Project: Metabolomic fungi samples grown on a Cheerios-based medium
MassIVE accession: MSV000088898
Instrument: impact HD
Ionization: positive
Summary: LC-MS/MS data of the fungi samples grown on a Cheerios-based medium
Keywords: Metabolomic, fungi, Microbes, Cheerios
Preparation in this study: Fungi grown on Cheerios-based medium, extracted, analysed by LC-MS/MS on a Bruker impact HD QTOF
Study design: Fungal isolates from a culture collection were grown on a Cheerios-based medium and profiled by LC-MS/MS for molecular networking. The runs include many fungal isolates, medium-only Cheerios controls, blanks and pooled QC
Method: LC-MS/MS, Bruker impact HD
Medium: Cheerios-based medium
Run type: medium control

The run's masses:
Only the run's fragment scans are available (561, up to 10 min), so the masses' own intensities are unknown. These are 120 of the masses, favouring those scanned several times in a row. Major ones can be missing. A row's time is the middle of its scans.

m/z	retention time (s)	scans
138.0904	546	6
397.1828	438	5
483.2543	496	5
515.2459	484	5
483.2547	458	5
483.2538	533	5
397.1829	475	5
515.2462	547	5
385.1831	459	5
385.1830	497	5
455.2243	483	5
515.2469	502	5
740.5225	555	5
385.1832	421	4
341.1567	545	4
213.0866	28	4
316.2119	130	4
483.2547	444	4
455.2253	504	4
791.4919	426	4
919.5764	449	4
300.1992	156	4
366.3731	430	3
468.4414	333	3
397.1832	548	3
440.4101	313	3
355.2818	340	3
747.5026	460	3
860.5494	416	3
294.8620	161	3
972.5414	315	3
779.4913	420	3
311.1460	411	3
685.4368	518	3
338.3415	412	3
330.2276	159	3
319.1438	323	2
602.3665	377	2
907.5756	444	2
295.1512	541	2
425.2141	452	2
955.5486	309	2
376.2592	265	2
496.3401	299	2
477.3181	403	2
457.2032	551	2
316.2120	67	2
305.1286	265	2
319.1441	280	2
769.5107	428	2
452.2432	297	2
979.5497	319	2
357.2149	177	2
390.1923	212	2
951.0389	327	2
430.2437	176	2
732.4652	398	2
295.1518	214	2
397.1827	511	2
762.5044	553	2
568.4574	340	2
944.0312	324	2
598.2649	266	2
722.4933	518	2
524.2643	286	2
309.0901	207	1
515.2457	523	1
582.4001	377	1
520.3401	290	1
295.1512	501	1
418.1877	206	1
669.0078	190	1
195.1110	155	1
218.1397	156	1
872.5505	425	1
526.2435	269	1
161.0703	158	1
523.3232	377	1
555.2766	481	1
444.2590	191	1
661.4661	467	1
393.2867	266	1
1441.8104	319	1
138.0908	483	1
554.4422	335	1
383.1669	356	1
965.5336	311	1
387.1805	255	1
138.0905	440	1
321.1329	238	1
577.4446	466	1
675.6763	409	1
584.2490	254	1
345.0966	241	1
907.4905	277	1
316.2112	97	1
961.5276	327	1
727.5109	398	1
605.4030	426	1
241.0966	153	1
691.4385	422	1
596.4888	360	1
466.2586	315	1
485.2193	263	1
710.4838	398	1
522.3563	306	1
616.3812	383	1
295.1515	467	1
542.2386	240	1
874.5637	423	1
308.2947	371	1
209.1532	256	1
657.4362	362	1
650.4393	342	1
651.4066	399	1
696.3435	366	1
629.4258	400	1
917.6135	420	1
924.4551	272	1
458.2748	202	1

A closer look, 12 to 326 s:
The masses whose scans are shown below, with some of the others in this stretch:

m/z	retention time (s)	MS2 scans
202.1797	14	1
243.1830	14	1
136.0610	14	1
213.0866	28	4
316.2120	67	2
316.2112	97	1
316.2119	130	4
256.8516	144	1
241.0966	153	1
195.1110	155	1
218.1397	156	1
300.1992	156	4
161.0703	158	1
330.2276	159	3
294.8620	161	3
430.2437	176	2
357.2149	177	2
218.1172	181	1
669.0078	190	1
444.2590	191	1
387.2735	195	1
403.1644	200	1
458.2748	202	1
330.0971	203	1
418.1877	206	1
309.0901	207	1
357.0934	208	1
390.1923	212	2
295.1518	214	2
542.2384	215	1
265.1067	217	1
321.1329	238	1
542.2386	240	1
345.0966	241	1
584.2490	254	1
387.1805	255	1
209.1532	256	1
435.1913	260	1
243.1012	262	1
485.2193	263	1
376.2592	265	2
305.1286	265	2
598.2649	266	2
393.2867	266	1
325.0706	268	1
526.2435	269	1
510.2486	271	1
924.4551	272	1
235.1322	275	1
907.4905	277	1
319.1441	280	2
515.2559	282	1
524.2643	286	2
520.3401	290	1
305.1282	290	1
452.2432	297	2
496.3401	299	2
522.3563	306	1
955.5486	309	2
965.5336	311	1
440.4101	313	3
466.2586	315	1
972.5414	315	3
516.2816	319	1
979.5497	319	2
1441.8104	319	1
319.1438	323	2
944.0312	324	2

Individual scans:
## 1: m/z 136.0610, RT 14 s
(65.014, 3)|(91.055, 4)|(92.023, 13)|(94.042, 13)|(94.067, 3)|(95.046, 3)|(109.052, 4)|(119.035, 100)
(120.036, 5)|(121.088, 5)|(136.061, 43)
Ion formula C4H10NO4+; adduct and structure open. May be an in-source fragment.

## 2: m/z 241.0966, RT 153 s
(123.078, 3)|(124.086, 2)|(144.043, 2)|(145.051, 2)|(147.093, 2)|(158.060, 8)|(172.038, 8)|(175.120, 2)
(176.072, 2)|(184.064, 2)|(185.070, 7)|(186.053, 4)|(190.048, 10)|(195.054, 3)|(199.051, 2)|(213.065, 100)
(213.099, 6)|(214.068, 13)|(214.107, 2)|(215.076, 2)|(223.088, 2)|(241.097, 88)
Neutral losses: C2H4 to 213.065. Tentative formulas, best first: C14H13N2O2+ 0.67. The first would be C14H12N2O2 as [M+H]+. Under C14H13N2O2+: assigned product ions: 213.065 C12H9N2O2+, 185.070 C11H9N2O+, 172.038 C10H6NO2+, 158.060 C10H8NO+. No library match.

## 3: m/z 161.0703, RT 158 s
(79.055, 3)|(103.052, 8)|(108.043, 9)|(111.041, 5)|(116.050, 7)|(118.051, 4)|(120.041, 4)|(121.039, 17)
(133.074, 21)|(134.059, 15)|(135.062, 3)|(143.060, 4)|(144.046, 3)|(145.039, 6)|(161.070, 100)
Best ion formula, uncertain: C9H9N2O+. The call may need more than this one scan.
Ranked candidates for C9H8N2O [M+H]+: 3-methylquinoxalin-6-ol, Cc1cnc2ccc(O)cc2n1 0.07; 2-methylquinoxalin-6-ol, Cc1cnc2cc(O)ccc2n1 0.05; 4-(Imidazol-1-yl)phenol, Oc1ccc(-n2ccnc2)cc1 0.03; other 0.85
Peak formulas, by exact mass: 108.043 C6H6NO+; 121.039 C6H5N2O+; 133.074 C8H9N2+; 134.059 C8H8NO+; 143.060 C9H7N2+; 145.039 C8H5N2O+; 161.070 precursor

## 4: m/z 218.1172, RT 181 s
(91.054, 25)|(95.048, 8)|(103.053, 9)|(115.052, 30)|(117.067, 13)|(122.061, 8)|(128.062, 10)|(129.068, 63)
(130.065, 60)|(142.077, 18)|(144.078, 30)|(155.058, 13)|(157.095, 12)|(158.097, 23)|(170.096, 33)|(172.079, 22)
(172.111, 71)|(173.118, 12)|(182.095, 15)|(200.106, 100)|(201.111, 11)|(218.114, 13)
Best ion formula, uncertain: C13H16NO2+. This ion alone may not settle the call.
Peak formulas, by exact mass: 91.054 C7H7+; 95.048 C6H7O+; 103.053 C8H7+; 128.062 C10H8+•; 129.068 C10H9+; 130.065 C9H8N+; 142.077 C11H10+•; 170.096 C12H12N+; 172.111 C12H14N+; 182.095 C13H12N+; 200.106 C13H14NO+; 218.114 precursor

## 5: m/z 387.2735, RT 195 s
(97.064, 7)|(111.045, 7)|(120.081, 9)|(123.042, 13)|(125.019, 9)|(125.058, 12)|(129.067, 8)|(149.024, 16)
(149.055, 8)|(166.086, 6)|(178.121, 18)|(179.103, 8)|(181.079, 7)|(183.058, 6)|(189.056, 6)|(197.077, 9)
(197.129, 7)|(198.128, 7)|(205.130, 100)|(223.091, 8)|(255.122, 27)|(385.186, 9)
Ion formula C20H36N4NaO2+; adduct and structure open. This scan alone may not settle the call.
Peak formulas, by exact mass: 97.064 C6H9O+; 120.081 C8H10N+; 125.058 C7H9O2+; 166.086 C9H12NO2+; 178.121 C11H16NO+; 179.103 C9H16NaO2+; 198.128 C14H16N+; 205.130 C10H18N2NaO+

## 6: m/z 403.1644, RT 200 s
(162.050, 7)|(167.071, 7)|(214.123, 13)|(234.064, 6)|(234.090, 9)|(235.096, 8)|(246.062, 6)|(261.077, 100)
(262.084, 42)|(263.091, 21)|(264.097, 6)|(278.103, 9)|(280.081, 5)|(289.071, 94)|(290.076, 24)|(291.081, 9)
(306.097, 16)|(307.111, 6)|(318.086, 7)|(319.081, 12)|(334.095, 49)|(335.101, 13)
Tentative formulas, best first: C16H27N4O6S+ 0.15. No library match.

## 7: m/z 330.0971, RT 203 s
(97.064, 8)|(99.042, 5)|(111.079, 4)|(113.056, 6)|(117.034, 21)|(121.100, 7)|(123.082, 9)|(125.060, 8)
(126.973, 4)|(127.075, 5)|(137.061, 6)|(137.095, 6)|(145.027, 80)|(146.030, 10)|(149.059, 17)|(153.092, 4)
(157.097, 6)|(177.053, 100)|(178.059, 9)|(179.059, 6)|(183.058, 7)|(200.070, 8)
Fragments with one fitting formula: 157.097 C7H13N2O2+, 121.100 C9H13+, 97.064 C6H9O+. No confident formula. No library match.

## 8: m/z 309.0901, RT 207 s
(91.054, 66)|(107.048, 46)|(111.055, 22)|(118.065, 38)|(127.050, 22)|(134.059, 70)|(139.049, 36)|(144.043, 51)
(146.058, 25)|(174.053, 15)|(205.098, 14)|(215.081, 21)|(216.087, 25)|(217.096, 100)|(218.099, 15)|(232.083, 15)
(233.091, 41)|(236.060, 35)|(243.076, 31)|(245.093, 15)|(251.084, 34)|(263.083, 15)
Likely formula C14H16N2O4S ([M+H]+, ion C14H17N2O4S+).
Ranked candidates for C14H16N2O4S [M+H]+: Colletopiperazine, CSC1(CO)C(=O)N2c3c(O)cccc3CC2C(=O)N1C 0.21; other 0.79
Peak formulas, by exact mass: 91.054 C7H7+; 107.048 C7H7O+; 111.055 C5H7N2O+; 118.065 C8H8N+; 127.050 C5H7N2O2+; 134.059 C8H8NO+; 139.049 C6H7N2O2+; 146.058 C9H8NO+; 215.081 C12H11N2O2+; 216.087 C12H12N2O2+•; 217.096 C12H13N2O2+; 232.083 C12H12N2O3+•; 233.091 C12H13N2O3+; 236.060 C11H12N2O2S+•; 243.076 C13H11N2O3+; 251.084 C12H15N2O2S+; 263.083 C13H15N2O2S+

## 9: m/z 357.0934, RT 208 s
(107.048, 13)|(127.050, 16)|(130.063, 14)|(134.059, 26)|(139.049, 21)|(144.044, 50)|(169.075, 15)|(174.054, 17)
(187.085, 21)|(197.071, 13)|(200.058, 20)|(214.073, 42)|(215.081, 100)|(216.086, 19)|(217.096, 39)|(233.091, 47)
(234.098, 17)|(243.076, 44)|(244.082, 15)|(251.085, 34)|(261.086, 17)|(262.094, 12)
C15H20N2O4S2, seen as [M+H]+. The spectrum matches bisdethiobis(methylthio)gliotoxin, CSC1(CO)C(=O)N2C3C(=CC=CC3O)CC2(SC)C(=O)N1C (MSI level 2). (Organic acids and derivatives > Carboxylic acids and derivatives).
Peak formulas, by exact mass: 107.048 C7H7O+; 127.050 C5H7N2O2+; 134.059 C8H8NO+; 139.049 C6H7N2O2+; 144.044 C9H6NO+; 169.075 C11H9N2+; 174.054 C10H8NO2+; 187.085 C11H11N2O+; 214.073 C12H10N2O2+•; 215.081 C12H11N2O2+; 217.096 C12H13N2O2+; 233.091 C12H13N2O3+; 261.086 C13H13N2O4+; 262.094 C13H14N2O4+•

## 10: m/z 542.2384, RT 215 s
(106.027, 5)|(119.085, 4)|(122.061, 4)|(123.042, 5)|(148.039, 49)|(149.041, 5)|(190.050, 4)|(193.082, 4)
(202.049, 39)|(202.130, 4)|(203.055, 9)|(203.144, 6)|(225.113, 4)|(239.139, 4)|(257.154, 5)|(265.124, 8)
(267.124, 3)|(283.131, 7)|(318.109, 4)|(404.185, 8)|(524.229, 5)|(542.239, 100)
Fragments with one fitting formula: 119.085 C9H11+. No confident formula. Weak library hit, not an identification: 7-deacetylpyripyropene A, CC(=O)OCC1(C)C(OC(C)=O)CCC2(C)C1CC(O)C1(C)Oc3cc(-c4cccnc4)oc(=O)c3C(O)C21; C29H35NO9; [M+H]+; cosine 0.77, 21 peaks.

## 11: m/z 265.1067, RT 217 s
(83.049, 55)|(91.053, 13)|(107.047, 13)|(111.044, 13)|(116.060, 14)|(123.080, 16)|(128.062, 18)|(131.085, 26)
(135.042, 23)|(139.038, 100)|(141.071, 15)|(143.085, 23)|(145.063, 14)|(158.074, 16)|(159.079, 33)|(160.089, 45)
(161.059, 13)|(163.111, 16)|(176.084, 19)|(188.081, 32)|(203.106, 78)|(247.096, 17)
Likely formula C14H16O5 ([M+H]+, ion C14H17O5+).
Ranked candidates for C14H16O5 [M+H]+: Infectopyrone, COc1cc(C(C)=CC(C)=CC(=O)O)oc(=O)c1C 0.19; other 0.81
Peak formulas, by exact mass: 83.049 C5H7O+; 91.053 C7H7+; 111.044 C6H7O2+; 131.085 C10H11+; 135.042 C8H7O2+; 139.038 C7H7O3+; 143.085 C11H11+; 145.063 C10H9O+; 159.079 C11H11O+; 161.059 C10H9O2+; 163.111 C11H15O+; 188.081 C12H12O2+•; 203.106 C13H15O2+

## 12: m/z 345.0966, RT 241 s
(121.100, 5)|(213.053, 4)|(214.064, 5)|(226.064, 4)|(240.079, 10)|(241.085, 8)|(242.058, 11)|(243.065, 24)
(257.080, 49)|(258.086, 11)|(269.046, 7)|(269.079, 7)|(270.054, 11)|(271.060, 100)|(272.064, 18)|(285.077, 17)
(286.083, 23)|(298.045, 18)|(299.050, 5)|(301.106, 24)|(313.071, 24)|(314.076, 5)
[M+H]+ of Trypacidin (C18H16O7); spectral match. COC(=O)C1=CC(=O)C=C(OC)C12Oc1cc(C)cc(OC)c1C2=O No standard was run, so an isomer is possible.
Peak formulas, by exact mass: 213.053 C13H9O3+; 241.085 C15H13O3+; 257.080 C15H13O4+; 269.079 C16H13O4+; 286.083 C16H14O5+•; 298.045 C16H10O6+•; 301.106 C17H17O5+

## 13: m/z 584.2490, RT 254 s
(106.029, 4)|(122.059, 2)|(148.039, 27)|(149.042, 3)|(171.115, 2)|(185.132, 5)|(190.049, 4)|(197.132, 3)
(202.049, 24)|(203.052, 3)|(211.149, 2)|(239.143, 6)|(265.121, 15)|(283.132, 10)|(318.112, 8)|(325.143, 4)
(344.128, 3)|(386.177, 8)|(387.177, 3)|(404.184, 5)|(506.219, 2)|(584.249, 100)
[M+H]+, C31H37NO10, CC(=O)OCC1(C)C(OC(C)=O)CCC2(C)C1CC(OC(C)=O)C1(C)Oc3cc(-c4cccnc4)oc(=O)c3C(O)C21, Pyripyropene A [level 2]. Belongs to Steroids and steroid derivatives.
Peak formulas, by exact mass: 106.029 C6H4NO+; 122.059 C7H8NO+; 148.039 C8H6NO2+; 171.115 C13H15+; 185.132 C14H17+; 190.049 C10H8NO3+; 197.132 C15H17+; 202.049 C11H8NO3+; 265.121 C18H17O2+; 283.132 C18H19O3+; 325.143 C23H19NO+•; 386.177 C18H28NO8+; 387.177 C22H27O6+; 404.184 C25H26NO4+; 584.249 precursor

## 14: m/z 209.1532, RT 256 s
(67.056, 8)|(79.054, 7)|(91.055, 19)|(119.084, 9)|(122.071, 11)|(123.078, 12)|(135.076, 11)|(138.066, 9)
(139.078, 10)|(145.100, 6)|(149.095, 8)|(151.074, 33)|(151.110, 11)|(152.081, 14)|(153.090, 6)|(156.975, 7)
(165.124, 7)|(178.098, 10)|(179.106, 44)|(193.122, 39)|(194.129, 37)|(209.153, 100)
Likely formula C13H20O2 ([M+H]+, ion C13H21O2+). Likely class: Pyrans.
Peak formulas, by exact mass: 79.054 C6H7+; 119.084 C9H11+; 138.066 C8H10O2+•; 145.100 C11H13+; 149.095 C10H13O+; 151.074 C9H11O2+; 151.110 C10H15O+; 153.090 C9H13O2+; 179.106 C11H15O2+; 193.122 C12H17O2+; 194.129 C12H18O2+•; 209.153 precursor

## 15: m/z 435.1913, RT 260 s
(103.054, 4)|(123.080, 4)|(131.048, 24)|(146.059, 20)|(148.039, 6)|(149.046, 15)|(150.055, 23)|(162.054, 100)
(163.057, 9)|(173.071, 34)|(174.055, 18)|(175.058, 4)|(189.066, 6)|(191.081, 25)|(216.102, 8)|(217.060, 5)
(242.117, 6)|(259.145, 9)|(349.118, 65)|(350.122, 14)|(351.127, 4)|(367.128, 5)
Ion formula C25H27N2O5+; adduct and structure open.
Peak formulas, by exact mass: 131.048 C9H7O+; 146.059 C9H8NO+; 148.039 C8H6NO2+; 149.046 C8H7NO2+•; 150.055 C8H8NO2+; 162.054 C9H8NO2+; 173.071 C10H9N2O+; 191.081 C10H11N2O2+; 217.060 C11H9N2O3+; 242.117 C15H16NO2+; 367.128 C20H19N2O5+

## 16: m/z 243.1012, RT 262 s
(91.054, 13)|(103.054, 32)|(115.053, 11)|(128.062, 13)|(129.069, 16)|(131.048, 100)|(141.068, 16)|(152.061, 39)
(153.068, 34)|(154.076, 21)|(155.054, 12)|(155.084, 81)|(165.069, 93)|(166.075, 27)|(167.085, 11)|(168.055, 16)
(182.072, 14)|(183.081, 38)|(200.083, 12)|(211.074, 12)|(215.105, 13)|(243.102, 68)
Level 3: related to the [M+H]+ ion of Desmethoxyyangonin, COc1cc(C=Cc2ccccc2)oc(=O)c1, with +CH2 (+14.0157 Da). So [M+H]+ of C15H14O3. The scaffold is a hypothesis.
Peak formulas, by exact mass: 91.054 C7H7+; 103.054 C8H7+; 115.053 C9H7+; 128.062 C10H8+•; 129.069 C10H9+; 131.048 C9H7O+; 141.068 C11H9+; 152.061 C12H8+•; 154.076 C12H10+•; 155.084 C12H11+; 165.069 C13H9+; 167.085 C13H11+; 168.055 C12H8O+•; 182.072 C13H10O+•; 211.074 C14H11O2+; 215.105 C14H15O2+; 243.102 precursor

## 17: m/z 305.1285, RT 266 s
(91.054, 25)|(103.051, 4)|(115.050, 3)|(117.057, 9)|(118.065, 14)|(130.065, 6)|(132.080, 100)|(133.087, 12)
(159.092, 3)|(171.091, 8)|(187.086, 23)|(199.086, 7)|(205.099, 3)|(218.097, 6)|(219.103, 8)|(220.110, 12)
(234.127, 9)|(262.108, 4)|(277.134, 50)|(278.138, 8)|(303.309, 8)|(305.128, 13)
Tentatively 3,6-dibenzylidene-1-methylpiperazine-2,5-dione, Cn1c(=Cc2ccccc2)c(O)nc(=Cc2ccccc2)c1=O or a related isomer (C19H16N2O2, [M+H]+).
Ranked candidates for C19H16N2O2 [M+H]+: 3,6-dibenzylidene-1-methylpiperazine-2,5-dione, Cn1c(=Cc2ccccc2)c(O)nc(=Cc2ccccc2)c1=O 0.41; other 0.59
Peak formulas, by exact mass: 91.054 C7H7+; 118.065 C8H8N+; 130.065 C9H8N+; 132.080 C9H10N+; 171.091 C11H11N2+; 187.086 C11H11N2O+; 199.086 C12H11N2O+; 234.127 C17H16N+; 305.128 precursor

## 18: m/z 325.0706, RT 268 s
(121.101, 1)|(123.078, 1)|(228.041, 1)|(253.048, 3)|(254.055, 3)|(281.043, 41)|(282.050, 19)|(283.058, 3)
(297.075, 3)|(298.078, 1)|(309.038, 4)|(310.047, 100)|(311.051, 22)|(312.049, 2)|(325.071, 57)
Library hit: Sterigmatocystin; C18H12O6; [M+H]+; COc1cc2c(c3oc4cccc(O)c4c(=O)c13)C1C=COC1O2. Belongs to Sterigmatocystins.
Peak formulas, by exact mass: 253.048 C15H9O4+; 281.043 C16H9O5+; 282.050 C16H10O5+•; 283.058 C16H11O5+; 297.075 C17H13O5+; 309.038 C17H9O6+; 325.071 precursor

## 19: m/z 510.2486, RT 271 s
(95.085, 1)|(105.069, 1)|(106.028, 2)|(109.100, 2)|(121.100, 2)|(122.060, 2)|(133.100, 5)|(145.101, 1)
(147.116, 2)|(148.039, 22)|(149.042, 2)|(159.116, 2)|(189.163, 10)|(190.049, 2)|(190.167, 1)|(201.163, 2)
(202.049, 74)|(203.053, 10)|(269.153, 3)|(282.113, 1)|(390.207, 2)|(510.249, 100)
[M+H]+, C29H35NO7, CC(=O)OCC1(C)C(OC(C)=O)CCC2(C)C3Cc4c(cc(-c5cccnc5)oc4=O)OC3(C)CCC12, Pyripyropene O [level 2].
Peak formulas, by exact mass: 95.085 C7H11+; 105.069 C8H9+; 106.028 C6H4NO+; 109.100 C8H13+; 121.100 C9H13+; 122.060 C7H8NO+; 133.100 C10H13+; 145.101 C11H13+; 147.116 C11H15+; 148.039 C8H6NO2+; 159.116 C12H15+; 189.163 C14H21+; 190.049 C10H8NO3+; 201.163 C15H21+; 202.049 C11H8NO3+; 510.249 precursor

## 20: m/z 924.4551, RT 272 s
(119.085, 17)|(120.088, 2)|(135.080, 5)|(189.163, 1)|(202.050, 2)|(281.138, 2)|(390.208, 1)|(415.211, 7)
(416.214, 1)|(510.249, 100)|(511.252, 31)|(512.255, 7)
Fragments with one fitting formula: 135.080 C9H11O+, 119.085 C9H11+. No confident formula. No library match.

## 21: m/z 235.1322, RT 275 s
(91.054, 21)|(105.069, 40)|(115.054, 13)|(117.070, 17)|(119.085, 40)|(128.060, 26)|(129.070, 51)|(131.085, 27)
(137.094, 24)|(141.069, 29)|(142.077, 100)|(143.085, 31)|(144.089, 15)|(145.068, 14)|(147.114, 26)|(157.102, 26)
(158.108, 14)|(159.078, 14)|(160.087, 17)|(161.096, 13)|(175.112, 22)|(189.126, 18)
Likely formula C14H18O3 ([M+H]+, ion C14H19O3+). Likely class: Pyrans.
Ranked candidates for C14H18O3 [M+H]+: CC=C(C)C=C(C)c1oc(=O)cc(OC)c1C 0.23; Phomenin B, CC=C(C)C=C(C)c1cc(OC)c(C)c(=O)o1 0.10; other 0.67
Peak formulas, by exact mass: 91.054 C7H7+; 105.069 C8H9+; 115.054 C9H7+; 117.070 C9H9+; 119.085 C9H11+; 129.070 C10H9+; 131.085 C10H11+; 141.069 C11H9+; 142.077 C11H10+•; 143.085 C11H11+; 158.108 C12H14+•; 160.087 C11H12O+•; 189.126 C13H17O+

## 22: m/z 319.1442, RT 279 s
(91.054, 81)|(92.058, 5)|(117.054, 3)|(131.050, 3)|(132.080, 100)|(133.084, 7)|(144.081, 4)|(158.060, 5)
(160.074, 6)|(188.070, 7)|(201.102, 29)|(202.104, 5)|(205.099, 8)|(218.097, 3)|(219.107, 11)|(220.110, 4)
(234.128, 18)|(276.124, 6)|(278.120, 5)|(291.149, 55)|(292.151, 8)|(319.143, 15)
Likely formula C20H18N2O2 ([M+H]+, ion C20H19N2O2+).
Ranked candidates for C20H18N2O2 [M+H]+: 3,6-dibenzylidene-1,4-dimethylpiperazine-2,5-dione, Cn1c(=O)c(=Cc2ccccc2)n(C)c(=O)c1=Cc1ccccc1 0.48; other 0.52
Peak formulas, by exact mass: 91.054 C7H7+; 132.080 C9H10N+; 158.060 C10H8NO+; 160.074 C10H10NO+; 188.070 C11H10NO2+; 205.099 C16H13+; 319.143 precursor

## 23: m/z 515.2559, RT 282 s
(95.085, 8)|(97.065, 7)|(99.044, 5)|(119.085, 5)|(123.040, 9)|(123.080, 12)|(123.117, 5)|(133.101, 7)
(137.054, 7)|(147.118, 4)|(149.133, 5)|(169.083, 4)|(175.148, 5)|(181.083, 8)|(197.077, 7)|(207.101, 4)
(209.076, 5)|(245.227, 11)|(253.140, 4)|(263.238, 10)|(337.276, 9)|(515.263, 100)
Fragments with one fitting formula: 133.101 C10H13+, 123.117 C9H15+, 119.085 C9H11+, 95.085 C7H11+. No confident formula. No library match.

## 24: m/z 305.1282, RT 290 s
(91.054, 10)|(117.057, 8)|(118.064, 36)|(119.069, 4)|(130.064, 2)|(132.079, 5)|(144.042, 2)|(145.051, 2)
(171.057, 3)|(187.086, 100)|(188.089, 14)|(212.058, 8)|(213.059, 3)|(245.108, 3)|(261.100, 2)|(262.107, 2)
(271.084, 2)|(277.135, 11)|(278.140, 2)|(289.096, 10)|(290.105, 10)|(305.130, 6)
Likely formula C19H16N2O2 ([M+H]+, ion C19H17N2O2+). Likely class: Diazines.
Ranked candidates for C19H16N2O2 [M+H]+: 3,6-dibenzylidene-5-methoxypyrazin-2-one, COc1nc(=Cc2ccccc2)c(=O)[nH]c1=Cc1ccccc1 0.48; 3,6-dibenzylidene-1-methylpiperazine-2,5-dione, Cn1c(=Cc2ccccc2)c(O)nc(=Cc2ccccc2)c1=O 0.04; other 0.48
Peak formulas, by exact mass: 91.054 C7H7+; 118.064 C8H8N+; 187.086 C11H11N2O+; 289.096 C18H13N2O2+; 305.130 precursor

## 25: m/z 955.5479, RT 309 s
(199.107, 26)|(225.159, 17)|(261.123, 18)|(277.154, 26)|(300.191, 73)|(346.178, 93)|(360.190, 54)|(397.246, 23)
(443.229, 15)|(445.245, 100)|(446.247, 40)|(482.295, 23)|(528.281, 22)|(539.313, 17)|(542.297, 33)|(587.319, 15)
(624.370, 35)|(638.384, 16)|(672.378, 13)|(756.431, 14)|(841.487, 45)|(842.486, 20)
No confident formula. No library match.

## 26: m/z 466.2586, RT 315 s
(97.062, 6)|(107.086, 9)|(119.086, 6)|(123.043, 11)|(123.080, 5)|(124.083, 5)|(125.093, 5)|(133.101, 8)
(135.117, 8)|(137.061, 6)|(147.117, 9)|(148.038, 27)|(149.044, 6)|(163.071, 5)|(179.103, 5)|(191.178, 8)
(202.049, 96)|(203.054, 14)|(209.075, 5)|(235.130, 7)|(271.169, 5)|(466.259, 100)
Likely formula C28H35NO5 ([M+H]+, ion C28H36NO5+).
Peak formulas, by exact mass: 107.086 C8H11+; 133.101 C10H13+; 147.117 C11H15+; 148.038 C8H6NO2+; 191.178 C14H23+; 202.049 C11H8NO3+; 466.259 precursor

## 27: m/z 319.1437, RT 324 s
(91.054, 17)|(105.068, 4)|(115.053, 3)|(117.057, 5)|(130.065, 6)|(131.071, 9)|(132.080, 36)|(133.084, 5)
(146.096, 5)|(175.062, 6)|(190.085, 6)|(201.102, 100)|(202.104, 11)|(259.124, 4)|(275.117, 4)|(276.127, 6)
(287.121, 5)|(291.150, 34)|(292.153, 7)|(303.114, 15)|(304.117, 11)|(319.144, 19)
Likely formula C20H18N2O2 ([M+H]+, ion C20H19N2O2+).
Ranked candidates for C20H18N2O2 [M+H]+: 3,6-dibenzylidene-1,4-dimethylpiperazine-2,5-dione, Cn1c(=O)c(=Cc2ccccc2)n(C)c(=O)c1=Cc1ccccc1 0.12; 3,6-dibenzylidene-5-methoxy-1-methylpyrazin-2-one, COc1nc(=Cc2ccccc2)c(=O)n(C)c1=Cc1ccccc1 (in silico) 0.12; other 0.76
Peak formulas, by exact mass: 91.054 C7H7+; 105.068 C8H9+; 130.065 C9H8N+; 132.080 C9H10N+; 146.096 C10H12N+; 190.085 C11H12NO2+; 201.102 C12H13N2O+; 275.117 C18H15N2O+; 319.144 precursor

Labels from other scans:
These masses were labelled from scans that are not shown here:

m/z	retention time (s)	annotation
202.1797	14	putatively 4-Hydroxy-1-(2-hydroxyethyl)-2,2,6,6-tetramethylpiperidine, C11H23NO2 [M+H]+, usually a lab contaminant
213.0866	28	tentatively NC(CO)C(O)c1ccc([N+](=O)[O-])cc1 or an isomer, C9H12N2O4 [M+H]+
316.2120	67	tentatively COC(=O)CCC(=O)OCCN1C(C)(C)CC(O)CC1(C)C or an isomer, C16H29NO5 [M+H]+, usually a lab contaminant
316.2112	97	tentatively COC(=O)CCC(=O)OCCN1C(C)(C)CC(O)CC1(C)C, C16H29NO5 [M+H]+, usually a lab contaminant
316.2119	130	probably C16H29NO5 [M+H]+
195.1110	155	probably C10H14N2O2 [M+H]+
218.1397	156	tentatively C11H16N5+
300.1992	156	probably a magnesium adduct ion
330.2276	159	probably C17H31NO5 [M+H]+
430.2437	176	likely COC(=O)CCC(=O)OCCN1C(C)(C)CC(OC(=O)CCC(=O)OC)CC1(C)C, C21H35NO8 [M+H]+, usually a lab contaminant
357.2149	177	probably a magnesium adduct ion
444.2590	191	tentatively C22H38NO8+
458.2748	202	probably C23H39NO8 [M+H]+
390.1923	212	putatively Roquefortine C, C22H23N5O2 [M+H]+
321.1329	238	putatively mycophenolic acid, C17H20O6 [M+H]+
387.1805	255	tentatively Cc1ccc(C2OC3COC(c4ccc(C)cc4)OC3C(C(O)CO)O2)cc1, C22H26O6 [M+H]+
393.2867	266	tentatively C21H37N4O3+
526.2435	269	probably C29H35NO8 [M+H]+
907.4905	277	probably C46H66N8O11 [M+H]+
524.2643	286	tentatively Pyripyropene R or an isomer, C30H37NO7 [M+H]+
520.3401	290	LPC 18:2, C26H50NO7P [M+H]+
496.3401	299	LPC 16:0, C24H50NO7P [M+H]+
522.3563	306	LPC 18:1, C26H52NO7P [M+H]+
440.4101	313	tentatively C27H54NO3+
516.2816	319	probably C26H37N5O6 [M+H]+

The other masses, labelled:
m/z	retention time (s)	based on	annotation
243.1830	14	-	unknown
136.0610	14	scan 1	probably C4H10NO4+
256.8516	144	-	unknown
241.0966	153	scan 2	unknown
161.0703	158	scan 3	tentatively C9H9N2O+
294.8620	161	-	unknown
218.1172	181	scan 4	tentatively C13H16NO2+
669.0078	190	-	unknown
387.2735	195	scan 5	probably C20H36N4NaO2+
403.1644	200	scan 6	unknown
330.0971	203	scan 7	unknown
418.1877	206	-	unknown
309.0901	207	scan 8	probably C14H16N2O4S [M+H]+
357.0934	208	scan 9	putatively bisdethiobis(methylthio)gliotoxin, C15H20N2O4S2 [M+H]+
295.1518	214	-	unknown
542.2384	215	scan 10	unknown
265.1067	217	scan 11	probably C14H16O5 [M+H]+
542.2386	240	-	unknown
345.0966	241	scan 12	putatively Trypacidin, C18H16O7 [M+H]+
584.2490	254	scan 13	putatively Pyripyropene A, C31H37NO10 [M+H]+
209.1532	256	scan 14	probably C13H20O2 [M+H]+
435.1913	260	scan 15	C25H27N2O5+
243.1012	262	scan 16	probably C15H14O3 [M+H]+
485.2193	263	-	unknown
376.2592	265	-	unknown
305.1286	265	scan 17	tentatively 3,6-dibenzylidene-1-methylpiperazine-2,5-dione or an isomer, C19H16N2O2 [M+H]+
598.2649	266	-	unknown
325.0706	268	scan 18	putatively Sterigmatocystin, C18H12O6 [M+H]+
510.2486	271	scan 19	putatively Pyripyropene O, C29H35NO7 [M+H]+
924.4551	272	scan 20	unknown
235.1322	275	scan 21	probably C14H18O3 [M+H]+
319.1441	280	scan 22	probably C20H18N2O2 [M+H]+
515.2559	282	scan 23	unknown
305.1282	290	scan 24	probably C19H16N2O2 [M+H]+
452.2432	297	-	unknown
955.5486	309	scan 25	unknown
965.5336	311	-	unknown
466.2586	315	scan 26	probably C28H35NO5 [M+H]+
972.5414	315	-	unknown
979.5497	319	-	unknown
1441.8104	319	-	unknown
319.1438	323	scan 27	probably C20H18N2O2 [M+H]+
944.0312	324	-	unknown